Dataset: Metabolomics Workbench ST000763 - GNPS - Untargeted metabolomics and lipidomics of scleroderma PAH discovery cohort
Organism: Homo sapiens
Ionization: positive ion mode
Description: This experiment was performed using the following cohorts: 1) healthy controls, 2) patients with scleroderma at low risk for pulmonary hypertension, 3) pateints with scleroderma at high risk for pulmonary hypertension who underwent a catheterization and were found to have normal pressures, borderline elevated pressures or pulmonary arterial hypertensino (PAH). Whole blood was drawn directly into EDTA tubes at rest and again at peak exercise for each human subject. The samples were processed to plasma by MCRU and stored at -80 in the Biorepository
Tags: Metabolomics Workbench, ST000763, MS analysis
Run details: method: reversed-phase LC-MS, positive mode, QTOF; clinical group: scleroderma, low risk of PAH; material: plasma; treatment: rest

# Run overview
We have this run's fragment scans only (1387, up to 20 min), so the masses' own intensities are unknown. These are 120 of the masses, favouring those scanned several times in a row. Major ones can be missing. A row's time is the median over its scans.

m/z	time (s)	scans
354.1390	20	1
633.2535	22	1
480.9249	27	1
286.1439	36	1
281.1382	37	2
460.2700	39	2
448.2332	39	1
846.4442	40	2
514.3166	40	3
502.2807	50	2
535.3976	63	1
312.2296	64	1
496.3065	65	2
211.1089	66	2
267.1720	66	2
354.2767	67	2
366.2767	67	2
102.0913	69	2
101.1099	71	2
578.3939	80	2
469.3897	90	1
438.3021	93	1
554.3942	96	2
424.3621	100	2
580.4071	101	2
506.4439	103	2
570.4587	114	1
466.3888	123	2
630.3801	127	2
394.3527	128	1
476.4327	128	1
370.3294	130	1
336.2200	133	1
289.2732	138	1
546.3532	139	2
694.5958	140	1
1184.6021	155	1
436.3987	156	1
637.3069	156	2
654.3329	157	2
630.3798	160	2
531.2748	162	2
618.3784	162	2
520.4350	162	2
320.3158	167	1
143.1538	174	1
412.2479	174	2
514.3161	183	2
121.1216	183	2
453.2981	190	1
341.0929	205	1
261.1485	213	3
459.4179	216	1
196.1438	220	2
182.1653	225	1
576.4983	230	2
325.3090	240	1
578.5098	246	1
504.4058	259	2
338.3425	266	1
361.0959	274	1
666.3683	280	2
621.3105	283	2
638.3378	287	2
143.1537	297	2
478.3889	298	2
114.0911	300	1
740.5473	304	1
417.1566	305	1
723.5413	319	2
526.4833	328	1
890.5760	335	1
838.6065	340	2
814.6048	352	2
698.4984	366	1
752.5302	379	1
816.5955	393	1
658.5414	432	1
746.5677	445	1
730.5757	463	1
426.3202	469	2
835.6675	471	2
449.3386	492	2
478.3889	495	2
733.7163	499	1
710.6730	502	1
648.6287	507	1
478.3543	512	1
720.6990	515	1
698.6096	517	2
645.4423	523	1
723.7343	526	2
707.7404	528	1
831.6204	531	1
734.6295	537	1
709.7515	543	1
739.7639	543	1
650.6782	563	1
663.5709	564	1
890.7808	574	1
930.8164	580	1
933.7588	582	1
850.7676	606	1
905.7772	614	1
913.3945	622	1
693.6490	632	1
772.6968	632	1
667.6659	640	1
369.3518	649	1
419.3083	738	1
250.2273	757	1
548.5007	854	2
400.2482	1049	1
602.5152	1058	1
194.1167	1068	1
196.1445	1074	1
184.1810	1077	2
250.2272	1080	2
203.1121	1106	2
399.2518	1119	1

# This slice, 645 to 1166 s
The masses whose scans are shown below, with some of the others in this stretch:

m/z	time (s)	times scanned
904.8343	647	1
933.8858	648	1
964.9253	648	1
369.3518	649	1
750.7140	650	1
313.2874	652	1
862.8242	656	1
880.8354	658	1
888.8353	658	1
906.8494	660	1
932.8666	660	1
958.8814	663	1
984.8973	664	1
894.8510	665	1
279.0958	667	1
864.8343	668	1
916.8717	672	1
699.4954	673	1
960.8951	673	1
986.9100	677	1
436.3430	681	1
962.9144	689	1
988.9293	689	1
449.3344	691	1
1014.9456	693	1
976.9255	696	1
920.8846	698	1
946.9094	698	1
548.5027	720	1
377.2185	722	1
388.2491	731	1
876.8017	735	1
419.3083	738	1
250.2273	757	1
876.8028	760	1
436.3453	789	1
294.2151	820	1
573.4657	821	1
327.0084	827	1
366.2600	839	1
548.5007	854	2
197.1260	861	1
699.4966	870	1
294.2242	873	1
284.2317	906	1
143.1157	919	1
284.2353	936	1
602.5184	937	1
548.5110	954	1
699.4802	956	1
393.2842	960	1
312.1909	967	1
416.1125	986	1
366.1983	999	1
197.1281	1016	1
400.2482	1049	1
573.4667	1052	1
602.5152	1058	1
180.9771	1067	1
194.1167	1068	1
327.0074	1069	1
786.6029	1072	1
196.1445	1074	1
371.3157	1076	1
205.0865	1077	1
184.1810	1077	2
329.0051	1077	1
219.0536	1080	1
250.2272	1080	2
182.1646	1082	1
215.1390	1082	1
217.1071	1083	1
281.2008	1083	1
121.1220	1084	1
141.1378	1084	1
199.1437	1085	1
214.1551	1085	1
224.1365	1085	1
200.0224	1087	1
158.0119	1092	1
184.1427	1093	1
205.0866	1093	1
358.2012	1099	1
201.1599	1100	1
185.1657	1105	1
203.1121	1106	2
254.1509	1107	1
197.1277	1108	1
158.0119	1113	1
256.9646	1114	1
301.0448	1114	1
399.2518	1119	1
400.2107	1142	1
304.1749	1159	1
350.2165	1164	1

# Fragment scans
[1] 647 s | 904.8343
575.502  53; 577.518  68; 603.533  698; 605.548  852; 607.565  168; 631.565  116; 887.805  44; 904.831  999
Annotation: Lipid: TG 54:2 (C57H106O6, [M+NH4]+). Sum composition; the individual chains are not resolved.
Fragment ions: 904.831 C57H110NO6+ (precursor) | 887.805 C57H107O6+ (loss of NH3) | 631.565 C41H75O4+ | 607.565 C39H75O4+ | 605.548 C39H73O4+ | 603.533 C39H71O4+ | 577.518 C37H69O4+ | 575.502 C37H67O4+

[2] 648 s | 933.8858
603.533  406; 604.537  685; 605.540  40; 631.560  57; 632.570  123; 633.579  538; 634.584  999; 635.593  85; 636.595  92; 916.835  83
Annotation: Ion formula probably C60H117O6+. Another ion of the same compound would help confirm this.

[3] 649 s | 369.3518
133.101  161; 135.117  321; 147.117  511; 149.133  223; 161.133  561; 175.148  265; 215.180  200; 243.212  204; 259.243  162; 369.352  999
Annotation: The ion is C27H45+. Class: Steroids and steroid derivatives.
Fragment ions: 369.352 C27H45+ (precursor) | 259.243 C19H31+ | 243.212 C18H27+ | 215.180 C16H23+ | 175.148 C13H19+ | 161.133 C12H17+ | 149.133 C11H17+ | 147.117 C11H15+ | 135.117 C10H15+ | 133.101 C10H13+

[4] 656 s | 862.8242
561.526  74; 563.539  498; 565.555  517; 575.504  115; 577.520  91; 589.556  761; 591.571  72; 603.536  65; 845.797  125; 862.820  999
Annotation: C55H104O5, [M+NH4]+: TG O-52:2 or an isomer (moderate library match).
Fragment ions: 862.820 C55H108NO5+ (precursor) | 845.797 C55H105O5+ (loss of NH3) | 589.556 C39H73O3+ | 565.555 C37H73O3+ | 563.539 C37H71O3+ | 561.526 C37H69O3+

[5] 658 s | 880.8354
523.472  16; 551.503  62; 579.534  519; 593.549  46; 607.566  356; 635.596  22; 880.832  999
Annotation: Level 3: TG 52:0 | C55H106O6 | [M+NH4]+.
Fragment ions: 880.832 C55H110NO6+ (precursor) | 635.596 C41H79O4+ | 607.566 C39H75O4+ | 593.549 C38H73O4+ | 579.534 C37H71O4+ | 551.503 C35H67O4+

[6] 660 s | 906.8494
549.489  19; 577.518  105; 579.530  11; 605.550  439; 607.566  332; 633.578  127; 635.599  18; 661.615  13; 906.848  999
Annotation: triacylglycerol; TG 54:1; C57H108O6; [M+NH4]+.
Fragment ions: 906.848 C57H112NO6+ (precursor) | 635.599 C41H79O4+ | 633.578 C41H77O4+ | 607.566 C39H75O4+ | 605.550 C39H73O4+ | 577.518 C37H69O4+ | 549.489 C35H65O4+

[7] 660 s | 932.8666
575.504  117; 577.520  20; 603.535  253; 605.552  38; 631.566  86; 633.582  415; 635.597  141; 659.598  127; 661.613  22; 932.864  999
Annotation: Level 3: TG 56:2 | C59H110O6 | [M+NH4]+. Only the total of carbons and double bonds is known.
Fragment ions: 932.864 C59H114NO6+ (precursor) | 661.613 C43H81O4+ | 659.598 C43H79O4+ | 635.597 C41H79O4+ | 633.582 C41H77O4+ | 631.566 C41H75O4+ | 605.552 C39H73O4+ | 603.535 C39H71O4+ | 577.520 C37H69O4+ | 575.504 C37H67O4+

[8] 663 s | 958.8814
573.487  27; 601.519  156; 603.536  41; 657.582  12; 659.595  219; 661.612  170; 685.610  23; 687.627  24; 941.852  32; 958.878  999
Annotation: [M+NH4]+ of TG 58:3, C61H112O6 (rule-based lipid annotation).
Fragment ions: 958.878 C61H116NO6+ (precursor) | 941.852 C61H113O6+ (loss of NH3) | 687.627 C45H83O4+ | 685.610 C45H81O4+ | 661.612 C43H81O4+ | 659.595 C43H79O4+ | 657.582 C43H77O4+ | 603.536 C39H71O4+ | 601.519 C39H69O4+ | 573.487 C37H65O4+

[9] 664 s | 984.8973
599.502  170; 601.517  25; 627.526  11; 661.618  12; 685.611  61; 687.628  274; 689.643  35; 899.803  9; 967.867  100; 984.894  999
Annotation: Lipid: TG 60:4 (C63H114O6, [M+NH4]+).
Fragment ions: 984.894 C63H118NO6+ (precursor) | 967.867 C63H115O6+ (loss of NH3) | 689.643 C45H85O4+ | 687.628 C45H83O4+ | 685.611 C45H81O4+ | 601.517 C39H69O4+ | 599.502 C39H67O4+

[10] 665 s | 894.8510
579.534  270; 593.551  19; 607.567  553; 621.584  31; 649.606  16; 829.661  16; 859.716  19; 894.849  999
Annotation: Level 3: TG 53:0 | C56H108O6 | [M+NH4]+.
Fragment ions: 894.849 C56H112NO6+ (precursor) | 621.584 C40H77O4+ | 607.567 C39H75O4+ | 579.534 C37H71O4+

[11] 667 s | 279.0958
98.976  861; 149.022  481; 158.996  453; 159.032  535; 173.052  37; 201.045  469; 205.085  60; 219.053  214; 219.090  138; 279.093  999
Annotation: The ion is C18H16OP+. Much of the strong signal is not assigned to this ion.

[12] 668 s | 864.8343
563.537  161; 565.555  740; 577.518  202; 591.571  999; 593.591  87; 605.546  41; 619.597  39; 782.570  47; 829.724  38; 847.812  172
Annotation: Ion formula probably C55H110NO5+.
Fragment ions: 847.812 C55H107O5+ (loss of NH3) | 593.591 C39H77O3+ | 591.571 C39H75O3+ | 565.555 C37H73O3+ | 563.537 C37H71O3+

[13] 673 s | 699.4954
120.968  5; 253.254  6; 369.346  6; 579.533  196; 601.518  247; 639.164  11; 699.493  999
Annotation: Ion C37H73NaO8P+, likely [M+Na]+ of C37H73O8P; structure open. Class: Glycerophospholipids.
Fragment ions: 699.493 C37H73NaO8P+ (precursor) | 601.518 C37H70NaO4+ (loss of H3PO4) | 579.533 C35H72NaO4+

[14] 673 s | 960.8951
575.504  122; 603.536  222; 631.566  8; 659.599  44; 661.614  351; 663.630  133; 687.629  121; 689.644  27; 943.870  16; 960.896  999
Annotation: triacylglycerol; TG 58:2; C61H114O6; [M+NH4]+.
Fragment ions: 960.896 C61H118NO6+ (precursor) | 943.870 C61H115O6+ (loss of NH3) | 689.644 C45H85O4+ | 687.629 C45H83O4+ | 663.630 C43H83O4+ | 661.614 C43H81O4+ | 659.599 C43H79O4+ | 603.536 C39H71O4+ | 575.504 C37H67O4+

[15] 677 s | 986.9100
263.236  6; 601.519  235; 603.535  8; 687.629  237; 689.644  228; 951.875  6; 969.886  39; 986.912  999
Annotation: Lipid: TG 60:3 (C63H116O6, [M+NH4]+). Only the total of carbons and double bonds is known.
Fragment ions: 986.912 C63H120NO6+ (precursor) | 969.886 C63H117O6+ (loss of NH3) | 689.644 C45H85O4+ | 687.629 C45H83O4+ | 601.519 C39H69O4+

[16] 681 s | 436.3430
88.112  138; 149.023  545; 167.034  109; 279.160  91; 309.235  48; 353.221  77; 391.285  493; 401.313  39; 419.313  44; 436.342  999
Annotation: The ion is C26H46NO4+.
Fragment ions: 436.342 C26H46NO4+ (precursor) | 391.285 C24H39O4+ (loss of C2H7N) | 279.160 C16H23O4+ | 167.034 C8H7O4+ | 149.023 C8H5O3+ | 88.112 C5H14N+
Structure candidates for C26H42O4 [M+NH4]+, most likely first: Dinonyl phthalate, CCCCCCCCCOC(=O)c1ccccc1C(=O)OCCCCCCCCC 0.12 | 2-octadecoxycarbonylbenzoic acid, CCCCCCCCCCCCCCCCCCOC(=O)c1ccccc1C(=O)O 0.04 | Octyl decyl phthalate, CCCCCCCCCCOC(=O)c1ccccc1C(=O)OCCCCCCCC 0.03 | other 0.81

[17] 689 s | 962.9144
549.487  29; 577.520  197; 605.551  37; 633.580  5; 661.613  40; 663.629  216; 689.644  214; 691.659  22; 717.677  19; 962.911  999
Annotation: [M+NH4]+ of TG 58:1, C61H116O6 (rule-based lipid annotation).
Fragment ions: 962.911 C61H120NO6+ (precursor) | 717.677 C47H89O4+ | 691.659 C45H87O4+ | 689.644 C45H85O4+ | 663.629 C43H83O4+ | 661.613 C43H81O4+ | 605.551 C39H73O4+ | 577.520 C37H69O4+ | 549.487 C35H65O4+

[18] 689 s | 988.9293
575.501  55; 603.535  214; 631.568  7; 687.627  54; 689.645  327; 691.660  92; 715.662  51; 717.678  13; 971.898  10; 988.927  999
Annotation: triacylglycerol; TG 60:2; C63H118O6; [M+NH4]+.
Fragment ions: 988.927 C63H122NO6+ (precursor) | 715.662 C47H87O4+ | 691.660 C45H87O4+ | 689.645 C45H85O4+ | 687.627 C45H83O4+ | 603.535 C39H71O4+ | 575.501 C37H67O4+

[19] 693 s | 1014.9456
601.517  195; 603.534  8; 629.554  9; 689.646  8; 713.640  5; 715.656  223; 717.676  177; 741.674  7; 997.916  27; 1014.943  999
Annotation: Lipid: TG 62:3 (C65H120O6, [M+NH4]+).
Fragment ions: 1014.943 C65H124NO6+ (precursor) | 997.916 C65H121O6+ (loss of NH3) | 717.676 C47H89O4+ | 629.554 C41H73O4+ | 601.517 C39H69O4+

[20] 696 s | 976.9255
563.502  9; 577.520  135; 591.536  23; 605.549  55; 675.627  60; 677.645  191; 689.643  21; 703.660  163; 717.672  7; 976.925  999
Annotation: triacylglycerol; TG 59:1; C62H118O6; [M+NH4]+. Sum composition; the individual chains are not resolved.
Fragment ions: 976.925 C62H122NO6+ (precursor) | 703.660 C46H87O4+ | 689.643 C45H85O4+ | 677.645 C44H85O4+ | 675.627 C44H83O4+ | 605.549 C39H73O4+ | 591.536 C38H71O4+ | 577.520 C37H69O4+ | 563.502 C36H67O4+

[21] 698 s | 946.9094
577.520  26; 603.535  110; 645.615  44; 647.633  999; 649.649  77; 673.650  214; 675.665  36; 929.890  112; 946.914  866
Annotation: Ion formula probably C61H120NO5+.
Fragment ions: 946.914 C61H120NO5+ (precursor) | 929.890 C61H117O5+ (loss of NH3) | 673.650 C45H85O3+ | 649.649 C43H85O3+ | 647.633 C43H83O3+ | 645.615 C43H81O3+

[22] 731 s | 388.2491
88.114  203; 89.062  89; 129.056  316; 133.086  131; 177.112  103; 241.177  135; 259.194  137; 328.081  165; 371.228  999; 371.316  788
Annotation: No formula scored well. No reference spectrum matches.

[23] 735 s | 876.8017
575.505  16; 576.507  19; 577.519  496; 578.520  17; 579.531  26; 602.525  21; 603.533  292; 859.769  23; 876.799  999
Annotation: triacylglycerol; TG 52:2; C55H102O6; [M+NH4]+. Sum composition; the individual chains are not resolved.
Fragment ions: 876.799 C55H106NO6+ (precursor) | 603.533 C39H71O4+ | 577.519 C37H69O4+

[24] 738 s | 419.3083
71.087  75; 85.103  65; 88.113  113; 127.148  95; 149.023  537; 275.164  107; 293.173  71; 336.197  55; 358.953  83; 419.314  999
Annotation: By mass alone: 127.148 C9H19+, 88.113 C5H14N+. No formula scored well. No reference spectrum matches.

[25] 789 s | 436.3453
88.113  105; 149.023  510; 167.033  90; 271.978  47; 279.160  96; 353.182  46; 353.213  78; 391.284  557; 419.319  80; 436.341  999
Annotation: Ion formula probably C26H46NO4+. This scan alone may not settle the call.
Fragment ions: 436.341 C26H46NO4+ (precursor) | 391.284 C24H39O4+ (loss of C2H7N) | 279.160 C16H23O4+ | 167.033 C8H7O4+ | 149.023 C8H5O3+

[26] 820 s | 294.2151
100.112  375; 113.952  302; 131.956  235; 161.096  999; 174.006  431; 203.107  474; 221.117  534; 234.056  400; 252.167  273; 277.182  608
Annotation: Neutral losses: C3H6 to 252.167. By mass alone: 100.112 C6H14N+. No formula scored well. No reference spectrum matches.

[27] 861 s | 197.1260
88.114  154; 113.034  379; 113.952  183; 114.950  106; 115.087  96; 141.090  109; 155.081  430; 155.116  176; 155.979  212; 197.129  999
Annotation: Neutral losses: C2H2O to 155.116. By mass alone: 115.087 C5H11N2O+. No formula scored well. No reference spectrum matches.

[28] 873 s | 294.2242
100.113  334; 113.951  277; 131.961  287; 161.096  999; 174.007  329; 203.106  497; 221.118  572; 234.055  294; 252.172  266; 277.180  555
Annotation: By mass alone: 100.113 C6H14N+. No formula scored well. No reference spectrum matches.

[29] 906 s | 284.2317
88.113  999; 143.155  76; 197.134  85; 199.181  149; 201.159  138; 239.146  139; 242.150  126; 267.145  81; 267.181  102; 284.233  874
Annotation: By mass alone: 88.113 C5H14N+. No formula scored well. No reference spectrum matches.

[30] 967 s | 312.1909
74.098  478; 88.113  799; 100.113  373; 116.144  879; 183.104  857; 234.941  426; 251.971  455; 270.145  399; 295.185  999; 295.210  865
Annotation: Neutral losses: C3H6 to 270.145. By mass alone: 116.144 C7H18N+, 100.113 C6H14N+, 88.113 C5H14N+. No formula scored well. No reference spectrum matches.

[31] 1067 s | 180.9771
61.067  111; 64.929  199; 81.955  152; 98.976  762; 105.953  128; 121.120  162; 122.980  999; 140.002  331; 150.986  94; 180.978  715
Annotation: Reads as inorganic or metal-containing ion.

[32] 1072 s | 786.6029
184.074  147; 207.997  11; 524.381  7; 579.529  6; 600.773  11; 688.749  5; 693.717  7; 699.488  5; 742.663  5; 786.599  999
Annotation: Lipid: PC 36:2 (C44H84NO8P, [M+H]+).
Fragment ions: 786.599 C44H85NO8P+ (precursor) | 184.074 C5H15NO4P+

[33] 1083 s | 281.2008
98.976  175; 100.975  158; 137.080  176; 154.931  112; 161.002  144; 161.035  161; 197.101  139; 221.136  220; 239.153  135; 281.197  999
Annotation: Neutral losses: C3H6 to 239.153. No formula scored well. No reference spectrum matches.

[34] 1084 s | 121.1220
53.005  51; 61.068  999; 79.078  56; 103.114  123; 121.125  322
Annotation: Ion formula probably C6H17O2+. Much of the strong signal is not assigned to this ion.

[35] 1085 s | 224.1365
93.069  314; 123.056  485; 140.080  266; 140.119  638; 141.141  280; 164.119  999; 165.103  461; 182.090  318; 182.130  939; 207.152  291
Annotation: Neutral losses: C3H6 to 182.090. No formula scored well. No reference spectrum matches.

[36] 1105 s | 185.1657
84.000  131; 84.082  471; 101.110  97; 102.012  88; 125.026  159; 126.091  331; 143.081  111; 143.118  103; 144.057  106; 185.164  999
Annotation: Ion formula probably C10H21N2O+.

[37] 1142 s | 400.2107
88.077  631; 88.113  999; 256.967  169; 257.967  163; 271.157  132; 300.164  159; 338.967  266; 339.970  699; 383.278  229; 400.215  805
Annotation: By mass alone: 88.113 C5H14N+. No formula scored well. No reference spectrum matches.

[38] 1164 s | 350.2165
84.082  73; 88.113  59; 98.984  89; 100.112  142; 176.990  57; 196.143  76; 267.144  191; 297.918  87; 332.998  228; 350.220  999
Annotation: By mass alone: 100.112 C6H14N+, 88.113 C5H14N+. No formula scored well. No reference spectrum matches.

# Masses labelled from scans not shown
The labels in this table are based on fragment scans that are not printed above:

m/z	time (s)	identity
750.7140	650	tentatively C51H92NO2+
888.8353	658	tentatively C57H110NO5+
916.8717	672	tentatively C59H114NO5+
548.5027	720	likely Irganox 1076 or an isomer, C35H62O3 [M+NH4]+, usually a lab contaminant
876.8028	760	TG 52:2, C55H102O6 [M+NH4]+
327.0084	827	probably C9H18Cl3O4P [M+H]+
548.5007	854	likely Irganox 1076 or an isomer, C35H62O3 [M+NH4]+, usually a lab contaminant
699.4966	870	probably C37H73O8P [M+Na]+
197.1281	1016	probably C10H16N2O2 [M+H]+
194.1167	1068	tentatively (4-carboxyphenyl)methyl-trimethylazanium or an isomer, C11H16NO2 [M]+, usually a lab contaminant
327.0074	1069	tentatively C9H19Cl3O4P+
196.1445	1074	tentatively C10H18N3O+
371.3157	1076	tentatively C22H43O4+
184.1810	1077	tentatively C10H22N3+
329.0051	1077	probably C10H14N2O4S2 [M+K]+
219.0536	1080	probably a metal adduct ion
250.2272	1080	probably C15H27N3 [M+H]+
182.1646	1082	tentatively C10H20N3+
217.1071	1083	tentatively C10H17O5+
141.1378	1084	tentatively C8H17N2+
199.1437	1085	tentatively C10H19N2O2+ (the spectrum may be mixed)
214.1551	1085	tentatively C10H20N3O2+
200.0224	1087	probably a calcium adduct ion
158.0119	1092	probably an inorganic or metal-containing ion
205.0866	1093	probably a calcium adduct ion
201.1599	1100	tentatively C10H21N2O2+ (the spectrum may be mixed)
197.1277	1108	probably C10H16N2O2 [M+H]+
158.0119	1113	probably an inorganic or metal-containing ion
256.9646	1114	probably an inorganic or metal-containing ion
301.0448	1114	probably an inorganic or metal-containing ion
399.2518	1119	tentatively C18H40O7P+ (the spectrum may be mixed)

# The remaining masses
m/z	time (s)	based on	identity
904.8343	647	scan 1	TG 54:2, C57H106O6 [M+NH4]+
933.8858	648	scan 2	tentatively C60H117O6+
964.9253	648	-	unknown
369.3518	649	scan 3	C27H45+
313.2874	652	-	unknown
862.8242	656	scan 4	tentatively TG O-52:2 or an isomer, C55H104O5 [M+NH4]+
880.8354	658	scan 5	TG 52:0, C55H106O6 [M+NH4]+
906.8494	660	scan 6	TG 54:1, C57H108O6 [M+NH4]+
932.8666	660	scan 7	TG 56:2, C59H110O6 [M+NH4]+
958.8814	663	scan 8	TG 58:3, C61H112O6 [M+NH4]+
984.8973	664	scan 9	TG 60:4, C63H114O6 [M+NH4]+
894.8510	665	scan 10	TG 53:0, C56H108O6 [M+NH4]+
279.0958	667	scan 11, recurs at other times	probably C18H16OP+ (the spectrum may be mixed) (perhaps background, or a peak's tail)
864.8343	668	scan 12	tentatively C55H110NO5+
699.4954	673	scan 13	probably C37H73O8P [M+Na]+
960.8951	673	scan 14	TG 58:2, C61H114O6 [M+NH4]+
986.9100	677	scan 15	TG 60:3, C63H116O6 [M+NH4]+
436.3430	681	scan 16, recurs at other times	C26H46NO4+ (perhaps background, or a peak's tail)
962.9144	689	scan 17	TG 58:1, C61H116O6 [M+NH4]+
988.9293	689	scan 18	TG 60:2, C63H118O6 [M+NH4]+
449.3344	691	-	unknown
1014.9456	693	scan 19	TG 62:3, C65H120O6 [M+NH4]+
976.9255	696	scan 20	TG 59:1, C62H118O6 [M+NH4]+
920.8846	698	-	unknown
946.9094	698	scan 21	tentatively C61H120NO5+
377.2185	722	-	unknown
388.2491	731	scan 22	unknown
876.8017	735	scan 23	TG 52:2, C55H102O6 [M+NH4]+
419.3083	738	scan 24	unknown
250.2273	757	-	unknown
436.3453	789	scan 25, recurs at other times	tentatively C26H46NO4+ (perhaps background, or a peak's tail)
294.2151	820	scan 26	unknown
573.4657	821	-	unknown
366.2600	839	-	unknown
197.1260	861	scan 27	unknown
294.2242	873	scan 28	unknown
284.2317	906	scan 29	unknown
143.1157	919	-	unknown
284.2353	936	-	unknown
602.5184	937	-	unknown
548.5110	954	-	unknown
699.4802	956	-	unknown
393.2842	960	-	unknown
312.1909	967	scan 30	unknown
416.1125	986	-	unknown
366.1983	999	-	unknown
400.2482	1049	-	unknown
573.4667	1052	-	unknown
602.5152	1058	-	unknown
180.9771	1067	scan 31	probably an inorganic or metal-containing ion
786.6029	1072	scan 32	PC 36:2, C44H84NO8P [M+H]+
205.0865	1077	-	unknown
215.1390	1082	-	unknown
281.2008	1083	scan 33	unknown
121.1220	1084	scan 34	tentatively C6H17O2+ (the spectrum may be mixed)
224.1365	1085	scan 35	unknown
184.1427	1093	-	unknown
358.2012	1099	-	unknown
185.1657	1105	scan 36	tentatively C10H21N2O+
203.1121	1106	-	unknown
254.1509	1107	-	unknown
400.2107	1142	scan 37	unknown
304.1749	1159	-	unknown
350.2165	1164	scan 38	unknown